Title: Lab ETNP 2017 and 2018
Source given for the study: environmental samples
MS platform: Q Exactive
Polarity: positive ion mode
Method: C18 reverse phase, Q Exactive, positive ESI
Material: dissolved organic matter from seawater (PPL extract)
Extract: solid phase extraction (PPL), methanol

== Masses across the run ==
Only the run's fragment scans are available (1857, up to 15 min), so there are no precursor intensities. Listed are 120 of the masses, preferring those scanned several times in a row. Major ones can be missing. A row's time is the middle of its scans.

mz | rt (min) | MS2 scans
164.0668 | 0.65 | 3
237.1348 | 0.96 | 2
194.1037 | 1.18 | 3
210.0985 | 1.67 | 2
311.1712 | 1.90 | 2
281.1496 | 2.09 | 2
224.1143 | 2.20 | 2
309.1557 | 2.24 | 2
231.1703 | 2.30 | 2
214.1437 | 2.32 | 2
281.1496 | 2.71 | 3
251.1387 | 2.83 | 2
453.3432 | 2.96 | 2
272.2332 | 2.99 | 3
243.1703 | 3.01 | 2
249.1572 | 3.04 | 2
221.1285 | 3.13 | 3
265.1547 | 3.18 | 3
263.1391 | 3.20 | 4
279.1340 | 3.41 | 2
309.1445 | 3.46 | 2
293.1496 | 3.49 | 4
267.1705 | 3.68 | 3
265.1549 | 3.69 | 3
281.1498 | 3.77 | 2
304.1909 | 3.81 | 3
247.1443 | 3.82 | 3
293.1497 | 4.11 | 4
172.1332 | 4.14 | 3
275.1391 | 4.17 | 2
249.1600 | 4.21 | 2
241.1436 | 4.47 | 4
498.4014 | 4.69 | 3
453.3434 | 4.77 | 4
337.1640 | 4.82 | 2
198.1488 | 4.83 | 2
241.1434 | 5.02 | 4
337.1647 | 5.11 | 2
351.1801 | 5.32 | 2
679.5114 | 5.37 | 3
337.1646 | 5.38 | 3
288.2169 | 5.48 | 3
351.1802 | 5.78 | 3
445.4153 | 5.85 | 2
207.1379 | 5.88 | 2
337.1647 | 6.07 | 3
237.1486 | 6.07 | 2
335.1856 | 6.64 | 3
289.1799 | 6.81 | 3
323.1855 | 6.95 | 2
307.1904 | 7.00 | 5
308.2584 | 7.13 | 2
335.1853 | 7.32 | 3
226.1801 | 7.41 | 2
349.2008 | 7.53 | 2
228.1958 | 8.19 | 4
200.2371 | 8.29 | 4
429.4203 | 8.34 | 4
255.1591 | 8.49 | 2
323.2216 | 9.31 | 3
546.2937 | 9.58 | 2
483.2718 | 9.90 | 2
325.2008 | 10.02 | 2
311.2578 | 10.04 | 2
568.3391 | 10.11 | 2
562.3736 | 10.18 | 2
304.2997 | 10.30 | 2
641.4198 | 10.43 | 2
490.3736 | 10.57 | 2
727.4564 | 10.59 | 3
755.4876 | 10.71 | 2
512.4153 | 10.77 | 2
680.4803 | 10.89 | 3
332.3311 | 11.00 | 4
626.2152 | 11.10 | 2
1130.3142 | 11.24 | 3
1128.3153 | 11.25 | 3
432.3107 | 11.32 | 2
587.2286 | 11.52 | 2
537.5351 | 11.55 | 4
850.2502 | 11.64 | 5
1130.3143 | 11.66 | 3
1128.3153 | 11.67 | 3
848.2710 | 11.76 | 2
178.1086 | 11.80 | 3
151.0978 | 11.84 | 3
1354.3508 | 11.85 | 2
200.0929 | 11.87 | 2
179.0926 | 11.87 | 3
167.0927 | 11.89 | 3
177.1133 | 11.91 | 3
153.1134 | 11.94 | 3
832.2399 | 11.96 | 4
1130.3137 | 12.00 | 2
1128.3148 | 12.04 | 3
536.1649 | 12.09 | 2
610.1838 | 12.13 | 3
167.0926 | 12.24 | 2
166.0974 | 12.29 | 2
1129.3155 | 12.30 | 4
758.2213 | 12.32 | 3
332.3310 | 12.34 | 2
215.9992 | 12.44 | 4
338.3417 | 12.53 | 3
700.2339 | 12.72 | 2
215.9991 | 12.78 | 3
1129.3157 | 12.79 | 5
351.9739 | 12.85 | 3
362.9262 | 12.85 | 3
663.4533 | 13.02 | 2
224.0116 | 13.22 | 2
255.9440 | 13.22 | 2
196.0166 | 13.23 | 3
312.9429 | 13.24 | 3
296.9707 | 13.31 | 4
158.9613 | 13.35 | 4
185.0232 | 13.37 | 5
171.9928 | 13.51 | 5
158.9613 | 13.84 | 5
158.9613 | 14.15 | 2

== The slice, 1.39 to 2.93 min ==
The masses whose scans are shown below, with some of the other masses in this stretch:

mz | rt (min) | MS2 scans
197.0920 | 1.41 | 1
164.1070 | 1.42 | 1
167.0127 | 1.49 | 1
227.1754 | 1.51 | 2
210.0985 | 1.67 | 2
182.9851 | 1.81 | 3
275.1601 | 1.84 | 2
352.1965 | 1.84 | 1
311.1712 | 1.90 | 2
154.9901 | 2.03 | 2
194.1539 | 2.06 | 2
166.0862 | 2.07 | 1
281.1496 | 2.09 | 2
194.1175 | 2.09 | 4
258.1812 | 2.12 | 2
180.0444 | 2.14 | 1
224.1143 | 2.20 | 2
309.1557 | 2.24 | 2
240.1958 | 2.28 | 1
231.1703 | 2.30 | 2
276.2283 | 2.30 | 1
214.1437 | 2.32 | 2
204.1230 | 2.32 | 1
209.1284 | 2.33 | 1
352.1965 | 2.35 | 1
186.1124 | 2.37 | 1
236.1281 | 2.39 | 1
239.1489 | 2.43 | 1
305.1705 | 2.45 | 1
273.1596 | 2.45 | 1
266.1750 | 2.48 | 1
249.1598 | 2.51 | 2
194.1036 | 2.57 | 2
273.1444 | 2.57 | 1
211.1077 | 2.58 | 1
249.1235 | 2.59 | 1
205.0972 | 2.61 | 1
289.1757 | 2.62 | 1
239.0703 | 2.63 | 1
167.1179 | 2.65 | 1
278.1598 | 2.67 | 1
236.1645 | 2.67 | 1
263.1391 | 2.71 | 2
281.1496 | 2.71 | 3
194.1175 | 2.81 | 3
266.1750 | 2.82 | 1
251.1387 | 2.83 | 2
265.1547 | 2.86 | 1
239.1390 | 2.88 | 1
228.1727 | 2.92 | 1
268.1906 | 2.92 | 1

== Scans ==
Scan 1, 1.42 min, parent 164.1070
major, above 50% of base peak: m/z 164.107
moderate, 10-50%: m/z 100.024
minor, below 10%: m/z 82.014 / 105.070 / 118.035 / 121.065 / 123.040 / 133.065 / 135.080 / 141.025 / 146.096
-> Ion C10H14NO+, likely [M+H]+ of C10H13NO; structure open.

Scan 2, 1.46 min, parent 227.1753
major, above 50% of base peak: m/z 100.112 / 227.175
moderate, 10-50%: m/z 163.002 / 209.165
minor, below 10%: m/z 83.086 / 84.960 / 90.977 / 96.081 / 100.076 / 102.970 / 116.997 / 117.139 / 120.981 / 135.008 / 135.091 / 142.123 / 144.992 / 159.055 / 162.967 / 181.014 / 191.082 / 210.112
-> Ion C12H23N2O2+, likely [M+H]+ of C12H22N2O2; structure open.
Assigned peaks: 227.175 C12H23N2O2+ (precursor) | 209.165 C12H21N2O+ (H2O lost) | 142.123 C8H16NO+ (C4H7NO lost) | 100.112 C6H14N+ | 96.081 C6H10N+
Structure candidates for C12H22N2O2 [M+H]+, most likely first: 1,8-diazacyclotetradecane-2,7-dione, O=C1CCCCC(=O)NCCCCCCN1 26% | something else 74%

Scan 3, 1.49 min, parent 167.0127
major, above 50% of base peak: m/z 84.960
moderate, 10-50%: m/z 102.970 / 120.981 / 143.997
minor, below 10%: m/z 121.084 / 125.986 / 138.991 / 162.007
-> Reads as inorganic or metal-containing ion.

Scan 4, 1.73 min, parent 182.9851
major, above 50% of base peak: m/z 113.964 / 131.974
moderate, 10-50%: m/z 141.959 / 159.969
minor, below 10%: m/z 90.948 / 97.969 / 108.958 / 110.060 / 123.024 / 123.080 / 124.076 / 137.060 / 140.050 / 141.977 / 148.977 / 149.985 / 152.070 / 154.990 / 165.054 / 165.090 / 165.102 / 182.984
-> Reads as inorganic or metal-containing ion.

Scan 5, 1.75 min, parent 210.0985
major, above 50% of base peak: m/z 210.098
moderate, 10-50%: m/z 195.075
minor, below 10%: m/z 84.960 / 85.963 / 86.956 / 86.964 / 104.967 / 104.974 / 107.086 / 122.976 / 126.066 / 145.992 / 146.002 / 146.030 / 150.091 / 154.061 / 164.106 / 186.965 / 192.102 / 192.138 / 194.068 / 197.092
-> Ion C8H12N5O2+, likely [M+H]+ of C8H11N5O2; structure open. This scan alone may not settle the call.
Assigned peaks: 210.098 C8H12N5O2+ (precursor) | 195.075 C7H9N5O2+• | 194.068 C7H8N5O2+ (CH4 lost) | 154.061 C6H8N3O2+ (C2H4N2 lost) | 126.066 C5H8N3O+ (C3H4N2O lost)
Structure candidates for C8H11N5O2 [M+H]+, most likely first: 8-hydroxy-6-imino-1,3,9-trimethylpurin-2-one, Cn1c(=N)c2nc(O)n(C)c2n(C)c1=O 7% | 2-amino-6-methoxy-7,9-dimethylpurin-8-one, COc1nc(N)nc2c1n(C)c(=O)n2C 6% | 8-Aminocaffeine, Cn1c(=O)c2c(nc(N)n2C)n(C)c1=O 3% | something else 84%

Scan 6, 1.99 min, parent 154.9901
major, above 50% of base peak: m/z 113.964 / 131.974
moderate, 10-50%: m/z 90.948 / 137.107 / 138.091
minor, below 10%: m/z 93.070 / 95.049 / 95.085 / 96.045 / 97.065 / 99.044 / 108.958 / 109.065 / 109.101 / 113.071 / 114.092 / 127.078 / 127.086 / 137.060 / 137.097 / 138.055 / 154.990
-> Probably not a sample metabolite as such: iron adduct ion, FeC4H7N2O+.

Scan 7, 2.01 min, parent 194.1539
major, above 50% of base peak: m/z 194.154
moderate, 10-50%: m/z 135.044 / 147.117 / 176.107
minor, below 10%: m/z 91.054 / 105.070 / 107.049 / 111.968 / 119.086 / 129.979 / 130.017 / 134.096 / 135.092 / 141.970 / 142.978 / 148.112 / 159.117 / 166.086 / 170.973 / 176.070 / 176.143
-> Ion C12H20NO+, likely [M+H]+ of C12H19NO; structure open.

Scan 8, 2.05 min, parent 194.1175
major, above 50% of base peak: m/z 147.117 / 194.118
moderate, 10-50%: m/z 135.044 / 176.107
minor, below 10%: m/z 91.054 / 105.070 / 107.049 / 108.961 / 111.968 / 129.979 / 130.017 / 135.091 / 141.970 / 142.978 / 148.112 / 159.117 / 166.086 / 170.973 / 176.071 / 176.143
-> Composition C11H16NO2+; not identified further.
Assigned peaks: 194.118 C11H16NO2+ (precursor) | 176.107 C11H14NO+ (H2O lost) | 148.112 C10H14N+ (CH2O2 lost) | 135.044 C8H7O2+ (C3H9N lost) | 105.070 C8H9+ (C3H7NO2 lost)

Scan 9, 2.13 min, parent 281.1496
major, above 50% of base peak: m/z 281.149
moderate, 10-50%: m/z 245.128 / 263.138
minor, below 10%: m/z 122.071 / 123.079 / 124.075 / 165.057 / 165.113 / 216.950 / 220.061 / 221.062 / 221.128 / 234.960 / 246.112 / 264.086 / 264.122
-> Composition C14H21N2O4+; not identified further. This scan alone may not settle the call.
Assigned peaks: 281.149 C14H21N2O4+ (precursor) | 245.128 C14H17N2O2+ (2 H2O lost)

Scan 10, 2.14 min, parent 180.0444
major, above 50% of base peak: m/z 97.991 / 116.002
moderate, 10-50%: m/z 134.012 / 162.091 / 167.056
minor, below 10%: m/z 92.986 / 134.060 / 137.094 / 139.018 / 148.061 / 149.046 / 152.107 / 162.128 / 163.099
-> Probably not a sample metabolite as such: calcium adduct ion, CaC6H10N3O+.

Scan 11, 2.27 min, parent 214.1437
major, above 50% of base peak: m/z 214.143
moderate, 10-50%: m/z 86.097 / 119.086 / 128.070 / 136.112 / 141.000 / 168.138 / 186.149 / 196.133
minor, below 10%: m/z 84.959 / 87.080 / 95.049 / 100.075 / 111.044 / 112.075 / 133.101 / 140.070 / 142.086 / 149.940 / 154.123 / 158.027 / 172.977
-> Composition C11H20NO3+; not identified further.
Assigned peaks: 214.143 C11H20NO3+ (precursor) | 196.133 C11H18NO2+ (H2O lost) | 186.149 C10H20NO2+ (CO lost) | 168.138 C10H18NO+ (CH2O2 lost) | 154.123 C9H16NO+ (C2H4O2 lost) | 142.086 C7H12NO2+ (C4H8O lost) | 140.070 C7H10NO2+ (C4H10O lost) | 136.112 C9H14N+ (C2H6O3 lost) | 133.101 C10H13+ | 128.070 C6H10NO2+ (C5H10O lost) | 119.086 C9H11+ | 112.075 C6H10NO+ | 111.044 C6H7O2+ | 100.075 C5H10NO+ | 95.049 C6H7O+ | 87.080 C5H11O+ | 86.097 C5H12N+

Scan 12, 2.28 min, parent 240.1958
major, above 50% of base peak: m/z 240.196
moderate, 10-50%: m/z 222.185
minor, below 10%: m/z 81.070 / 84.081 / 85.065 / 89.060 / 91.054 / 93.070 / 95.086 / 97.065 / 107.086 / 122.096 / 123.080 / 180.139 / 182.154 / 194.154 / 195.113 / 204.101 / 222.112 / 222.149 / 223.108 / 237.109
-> Composition C14H26NO2+; not identified further.
Assigned peaks: 240.196 C14H26NO2+ (precursor) | 222.185 C14H24NO+ (H2O lost) | 182.154 C11H20NO+ (C3H6O lost) | 180.139 C11H18NO+ (C3H8O lost) | 123.080 C8H11O+ | 97.065 C6H9O+ | 95.086 C7H11+ | 93.070 C7H9+ | 84.081 C5H10N+ | 81.070 C6H9+

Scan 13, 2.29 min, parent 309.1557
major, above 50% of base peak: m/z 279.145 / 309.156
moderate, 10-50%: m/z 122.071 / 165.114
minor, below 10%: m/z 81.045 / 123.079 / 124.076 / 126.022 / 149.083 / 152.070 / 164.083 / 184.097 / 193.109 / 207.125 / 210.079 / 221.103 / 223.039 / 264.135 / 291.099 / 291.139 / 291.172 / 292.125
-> Tentative composition C14H21N4O4+.
Assigned peaks: 309.156 C14H21N4O4+ (precursor) | 279.145 C13H19N4O3+ (CH2O lost) | 184.097 C9H14NO3+ | 165.114 C8H13N4+ | 122.071 C6H8N3+ | 81.045 C4H5N2+

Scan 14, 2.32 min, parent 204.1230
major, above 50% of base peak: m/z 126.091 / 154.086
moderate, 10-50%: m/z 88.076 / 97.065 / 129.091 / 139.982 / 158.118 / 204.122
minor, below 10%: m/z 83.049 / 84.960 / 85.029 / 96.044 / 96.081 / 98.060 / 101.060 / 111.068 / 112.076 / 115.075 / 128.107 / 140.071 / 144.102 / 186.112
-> Composition C9H18NO4+; not identified further.
Assigned peaks: 204.122 C9H18NO4+ (precursor) | 186.112 C9H16NO3+ (H2O lost) | 158.118 C8H16NO2+ (CH2O2 lost) | 154.086 C8H12NO2+ | 144.102 C7H14NO2+ (C2H4O2 lost) | 129.091 C7H13O2+ (C2H5NO2 lost) | 126.091 C7H12NO+ (C2H6O3 lost) | 115.075 C6H11O2+ (C3H7NO2 lost) | 112.076 C6H10NO+ (C3H8O3 lost) | 98.060 C5H8NO+ | 97.065 C6H9O+ | 88.076 C4H10NO+ | 83.049 C5H7O+

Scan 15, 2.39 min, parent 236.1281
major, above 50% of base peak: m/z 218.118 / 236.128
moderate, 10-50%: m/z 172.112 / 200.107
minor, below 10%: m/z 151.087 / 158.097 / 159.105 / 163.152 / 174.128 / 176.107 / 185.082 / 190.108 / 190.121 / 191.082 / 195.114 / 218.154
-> Ion C13H18NO3+, likely [M+H]+ of C13H17NO3; structure open.
Assigned peaks: 236.128 C13H18NO3+ (precursor) | 218.118 C13H16NO2+ (H2O lost) | 200.107 C13H14NO+ (2 H2O lost) | 176.107 C11H14NO+ (C2H4O2 lost) | 174.128 C12H16N+ (CH2O3 lost) | 172.112 C12H14N+ (CH2O2 + H2O lost)
Structure candidates for C13H17NO3 [M+H]+, most likely first: Virosine B, O=C1C=C2CC3C(O)CC2(O1)C1CCCCN31 8% | O=C1C=C2CC(O)C3CC2(O1)C1CCCCN31 4% | something else 88%

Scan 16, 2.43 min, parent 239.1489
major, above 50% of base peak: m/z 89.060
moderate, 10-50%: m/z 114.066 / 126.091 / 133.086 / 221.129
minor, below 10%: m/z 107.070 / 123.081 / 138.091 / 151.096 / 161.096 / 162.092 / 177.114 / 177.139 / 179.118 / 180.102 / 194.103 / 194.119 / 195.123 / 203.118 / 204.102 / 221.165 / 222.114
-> Composition C10H23O6+; not identified further. Likely class: Organooxygen compounds. May be an in-source fragment.
Assigned peaks: 151.096 C6H15O4+ (C4H8O2 lost) | 133.086 C6H13O3+ | 89.060 C4H9O2+

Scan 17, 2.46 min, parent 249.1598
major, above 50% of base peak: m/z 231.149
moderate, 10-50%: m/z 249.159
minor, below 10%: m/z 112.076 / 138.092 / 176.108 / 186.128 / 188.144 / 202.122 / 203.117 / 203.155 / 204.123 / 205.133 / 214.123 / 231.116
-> Ion C14H21N2O2+, likely [M+H]+ of C14H20N2O2; structure open.
Assigned peaks: 249.159 C14H21N2O2+ (precursor) | 231.149 C14H19N2O+ (H2O lost) | 214.123 C14H16NO+ (H2O + NH3 lost) | 188.144 C13H18N+ (CH3NO2 lost)

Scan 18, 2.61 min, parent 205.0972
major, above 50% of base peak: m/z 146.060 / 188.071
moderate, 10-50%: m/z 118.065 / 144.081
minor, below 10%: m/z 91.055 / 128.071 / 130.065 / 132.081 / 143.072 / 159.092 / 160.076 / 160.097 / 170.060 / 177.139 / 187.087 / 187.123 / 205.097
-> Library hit: Tryptophan; C11H12N2O2; [M+H]+; NC(Cc1c[nH]c2ccccc12)C(=O)O. Alternative with the same formula: O=C(O)CNCc1c[nH]c2ccccc12.
Assigned peaks: 205.097 C11H13N2O2+ (precursor) | 188.071 C11H10NO2+ (NH3 lost) | 170.060 C11H8NO+ (H2O + NH3 lost) | 160.076 C10H10NO+ (CH3NO lost) | 159.092 C10H11N2+ (CH2O2 lost) | 146.060 C9H8NO+ (C2H5NO lost) | 144.081 C10H10N+ (CH3NO2 lost) | 132.081 C9H10N+ (C2H3NO2 lost) | 130.065 C9H8N+ (C2H5NO2 lost) | 118.065 C8H8N+ (C3H5NO2 lost)

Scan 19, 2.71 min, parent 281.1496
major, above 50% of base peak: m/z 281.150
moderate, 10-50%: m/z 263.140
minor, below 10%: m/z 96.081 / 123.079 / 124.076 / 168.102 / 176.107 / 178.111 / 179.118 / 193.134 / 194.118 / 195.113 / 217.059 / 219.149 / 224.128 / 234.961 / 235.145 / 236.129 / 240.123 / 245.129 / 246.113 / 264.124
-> Composition C14H21N2O4+; not identified further.
Assigned peaks: 281.150 C14H21N2O4+ (precursor) | 264.124 C14H18NO4+ (NH3 lost) | 263.140 C14H19N2O3+ (H2O lost) | 246.113 C14H16NO3+ (H2O + NH3 lost) | 245.129 C14H17N2O2+ (2 H2O lost) | 240.123 C12H18NO4+ (C2H3N lost) | 236.129 C13H18NO3+ (CH3NO lost) | 235.145 C13H19N2O2+ (CH2O2 lost) | 224.128 C12H18NO3+ (C2H3NO lost) | 219.149 C13H19N2O+ (CH2O3 lost) | 195.113 C10H15N2O2+ (C4H6O2 lost) | 194.118 C11H16NO2+ (C3H5NO2 lost) | 193.134 C11H17N2O+ (C3H4O3 lost) | 179.118 C10H15N2O+ | 178.111 C10H14N2O+• | 176.107 C11H14NO+ | 168.102 C9H14NO2+ | 124.076 C7H10NO+ | 96.081 C6H10N+

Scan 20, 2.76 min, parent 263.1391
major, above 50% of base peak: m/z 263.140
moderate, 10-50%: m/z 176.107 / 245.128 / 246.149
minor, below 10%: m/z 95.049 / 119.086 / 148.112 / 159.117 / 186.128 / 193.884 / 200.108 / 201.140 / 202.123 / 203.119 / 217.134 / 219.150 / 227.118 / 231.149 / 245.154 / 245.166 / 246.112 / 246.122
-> Composition C14H19N2O3+; not identified further.
Assigned peaks: 263.140 C14H19N2O3+ (precursor) | 246.112 C14H16NO3+ (NH3 lost) | 245.128 C14H17N2O2+ (H2O lost) | 227.118 C14H15N2O+ (2 H2O lost) | 217.134 C13H17N2O+ (CH2O2 lost) | 203.119 C12H15N2O+ (C2H4O2 lost) | 202.123 C13H16NO+ (CH3NO2 lost) | 200.108 C13H14NO+ (CH5NO2 lost) | 186.128 C13H16N+ (CH3NO3 lost) | 176.107 C11H14NO+ (C3H5NO2 lost) | 159.117 C12H15+ | 119.086 C9H11+ | 95.049 C6H7O+

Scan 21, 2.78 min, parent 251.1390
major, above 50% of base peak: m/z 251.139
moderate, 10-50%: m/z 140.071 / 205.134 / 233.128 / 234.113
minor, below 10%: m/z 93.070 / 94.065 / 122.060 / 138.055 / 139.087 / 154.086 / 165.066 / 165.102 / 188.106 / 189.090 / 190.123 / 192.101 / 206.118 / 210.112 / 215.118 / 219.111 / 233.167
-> Composition C13H19N2O3+; not identified further.
Assigned peaks: 251.139 C13H19N2O3+ (precursor) | 234.113 C13H16NO3+ (NH3 lost) | 233.128 C13H17N2O2+ (H2O lost) | 215.118 C13H15N2O+ (2 H2O lost) | 210.112 C11H16NO3+ (C2H3N lost) | 206.118 C12H16NO2+ (CH3NO lost) | 205.134 C12H17N2O+ (CH2O2 lost) | 192.101 C11H14NO2+ (C2H5NO lost) | 165.066 C8H9N2O2+ (C5H10O lost) | 140.071 C7H10NO2+ | 139.087 C7H11N2O+ | 138.055 C7H8NO2+ | 122.060 C7H8NO+ | 94.065 C6H8N+

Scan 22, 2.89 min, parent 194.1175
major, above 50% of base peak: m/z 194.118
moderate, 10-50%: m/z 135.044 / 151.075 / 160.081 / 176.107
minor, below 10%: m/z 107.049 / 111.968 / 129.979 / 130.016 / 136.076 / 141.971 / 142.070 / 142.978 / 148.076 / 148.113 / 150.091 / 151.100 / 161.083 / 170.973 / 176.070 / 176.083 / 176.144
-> Composition C11H16NO2+; not identified further.
Assigned peaks: 194.118 C11H16NO2+ (precursor) | 176.107 C11H14NO+ (H2O lost) | 151.075 C9H11O2+ (C2H5N lost) | 150.091 C9H12NO+ (C2H4O lost) | 136.076 C8H10NO+ (C3H6O lost) | 135.044 C8H7O2+ (C3H9N lost)

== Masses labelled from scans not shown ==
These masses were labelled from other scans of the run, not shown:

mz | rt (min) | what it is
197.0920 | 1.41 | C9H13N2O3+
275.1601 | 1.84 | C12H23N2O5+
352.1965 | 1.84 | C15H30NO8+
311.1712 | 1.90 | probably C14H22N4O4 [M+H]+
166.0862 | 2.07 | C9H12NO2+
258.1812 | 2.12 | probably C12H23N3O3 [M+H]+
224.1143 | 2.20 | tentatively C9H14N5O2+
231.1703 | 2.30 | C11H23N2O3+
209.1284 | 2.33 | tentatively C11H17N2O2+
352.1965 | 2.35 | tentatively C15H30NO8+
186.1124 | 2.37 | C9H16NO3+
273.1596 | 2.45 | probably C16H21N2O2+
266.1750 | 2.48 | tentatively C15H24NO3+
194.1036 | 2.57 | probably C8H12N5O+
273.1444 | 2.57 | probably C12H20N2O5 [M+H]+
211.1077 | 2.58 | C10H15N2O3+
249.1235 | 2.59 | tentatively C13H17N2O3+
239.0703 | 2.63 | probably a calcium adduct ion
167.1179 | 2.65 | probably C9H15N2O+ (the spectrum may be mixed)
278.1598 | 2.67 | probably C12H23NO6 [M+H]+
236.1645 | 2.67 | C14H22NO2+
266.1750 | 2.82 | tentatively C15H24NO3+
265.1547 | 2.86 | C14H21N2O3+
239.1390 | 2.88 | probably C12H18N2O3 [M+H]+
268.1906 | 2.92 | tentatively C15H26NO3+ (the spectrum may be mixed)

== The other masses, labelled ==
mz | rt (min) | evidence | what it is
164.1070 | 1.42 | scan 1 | probably C10H13NO [M+H]+
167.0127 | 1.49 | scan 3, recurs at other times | probably an inorganic or metal-containing ion (perhaps background, or a peak's tail)
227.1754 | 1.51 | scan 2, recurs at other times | probably C12H22N2O2 [M+H]+ (perhaps background, or a peak's tail)
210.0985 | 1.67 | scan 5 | probably C8H11N5O2 [M+H]+
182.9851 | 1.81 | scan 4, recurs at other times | probably an inorganic or metal-containing ion (perhaps background, or a peak's tail)
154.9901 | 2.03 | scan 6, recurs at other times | probably an iron adduct ion (perhaps background, or a peak's tail)
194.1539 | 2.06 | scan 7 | probably C12H19NO [M+H]+
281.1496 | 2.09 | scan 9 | probably C14H21N2O4+
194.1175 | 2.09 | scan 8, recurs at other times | C11H16NO2+ (perhaps background, or a peak's tail)
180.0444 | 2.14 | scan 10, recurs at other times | probably a calcium adduct ion (perhaps background, or a peak's tail)
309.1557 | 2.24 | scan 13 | tentatively C14H21N4O4+
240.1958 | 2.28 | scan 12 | C14H26NO2+
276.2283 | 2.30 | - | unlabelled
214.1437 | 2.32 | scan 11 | C11H20NO3+
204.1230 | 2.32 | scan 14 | C9H18NO4+
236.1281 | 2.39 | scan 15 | probably C13H17NO3 [M+H]+
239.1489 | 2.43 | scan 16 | C10H23O6+
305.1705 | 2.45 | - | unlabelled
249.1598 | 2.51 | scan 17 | probably C14H20N2O2 [M+H]+
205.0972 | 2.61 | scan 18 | putatively Tryptophan or an isomer, C11H12N2O2 [M+H]+
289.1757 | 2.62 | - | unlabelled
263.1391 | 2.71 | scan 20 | C14H19N2O3+
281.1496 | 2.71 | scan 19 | C14H21N2O4+
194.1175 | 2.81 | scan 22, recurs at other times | C11H16NO2+ (perhaps background, or a peak's tail)
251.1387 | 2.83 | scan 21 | C13H19N2O3+
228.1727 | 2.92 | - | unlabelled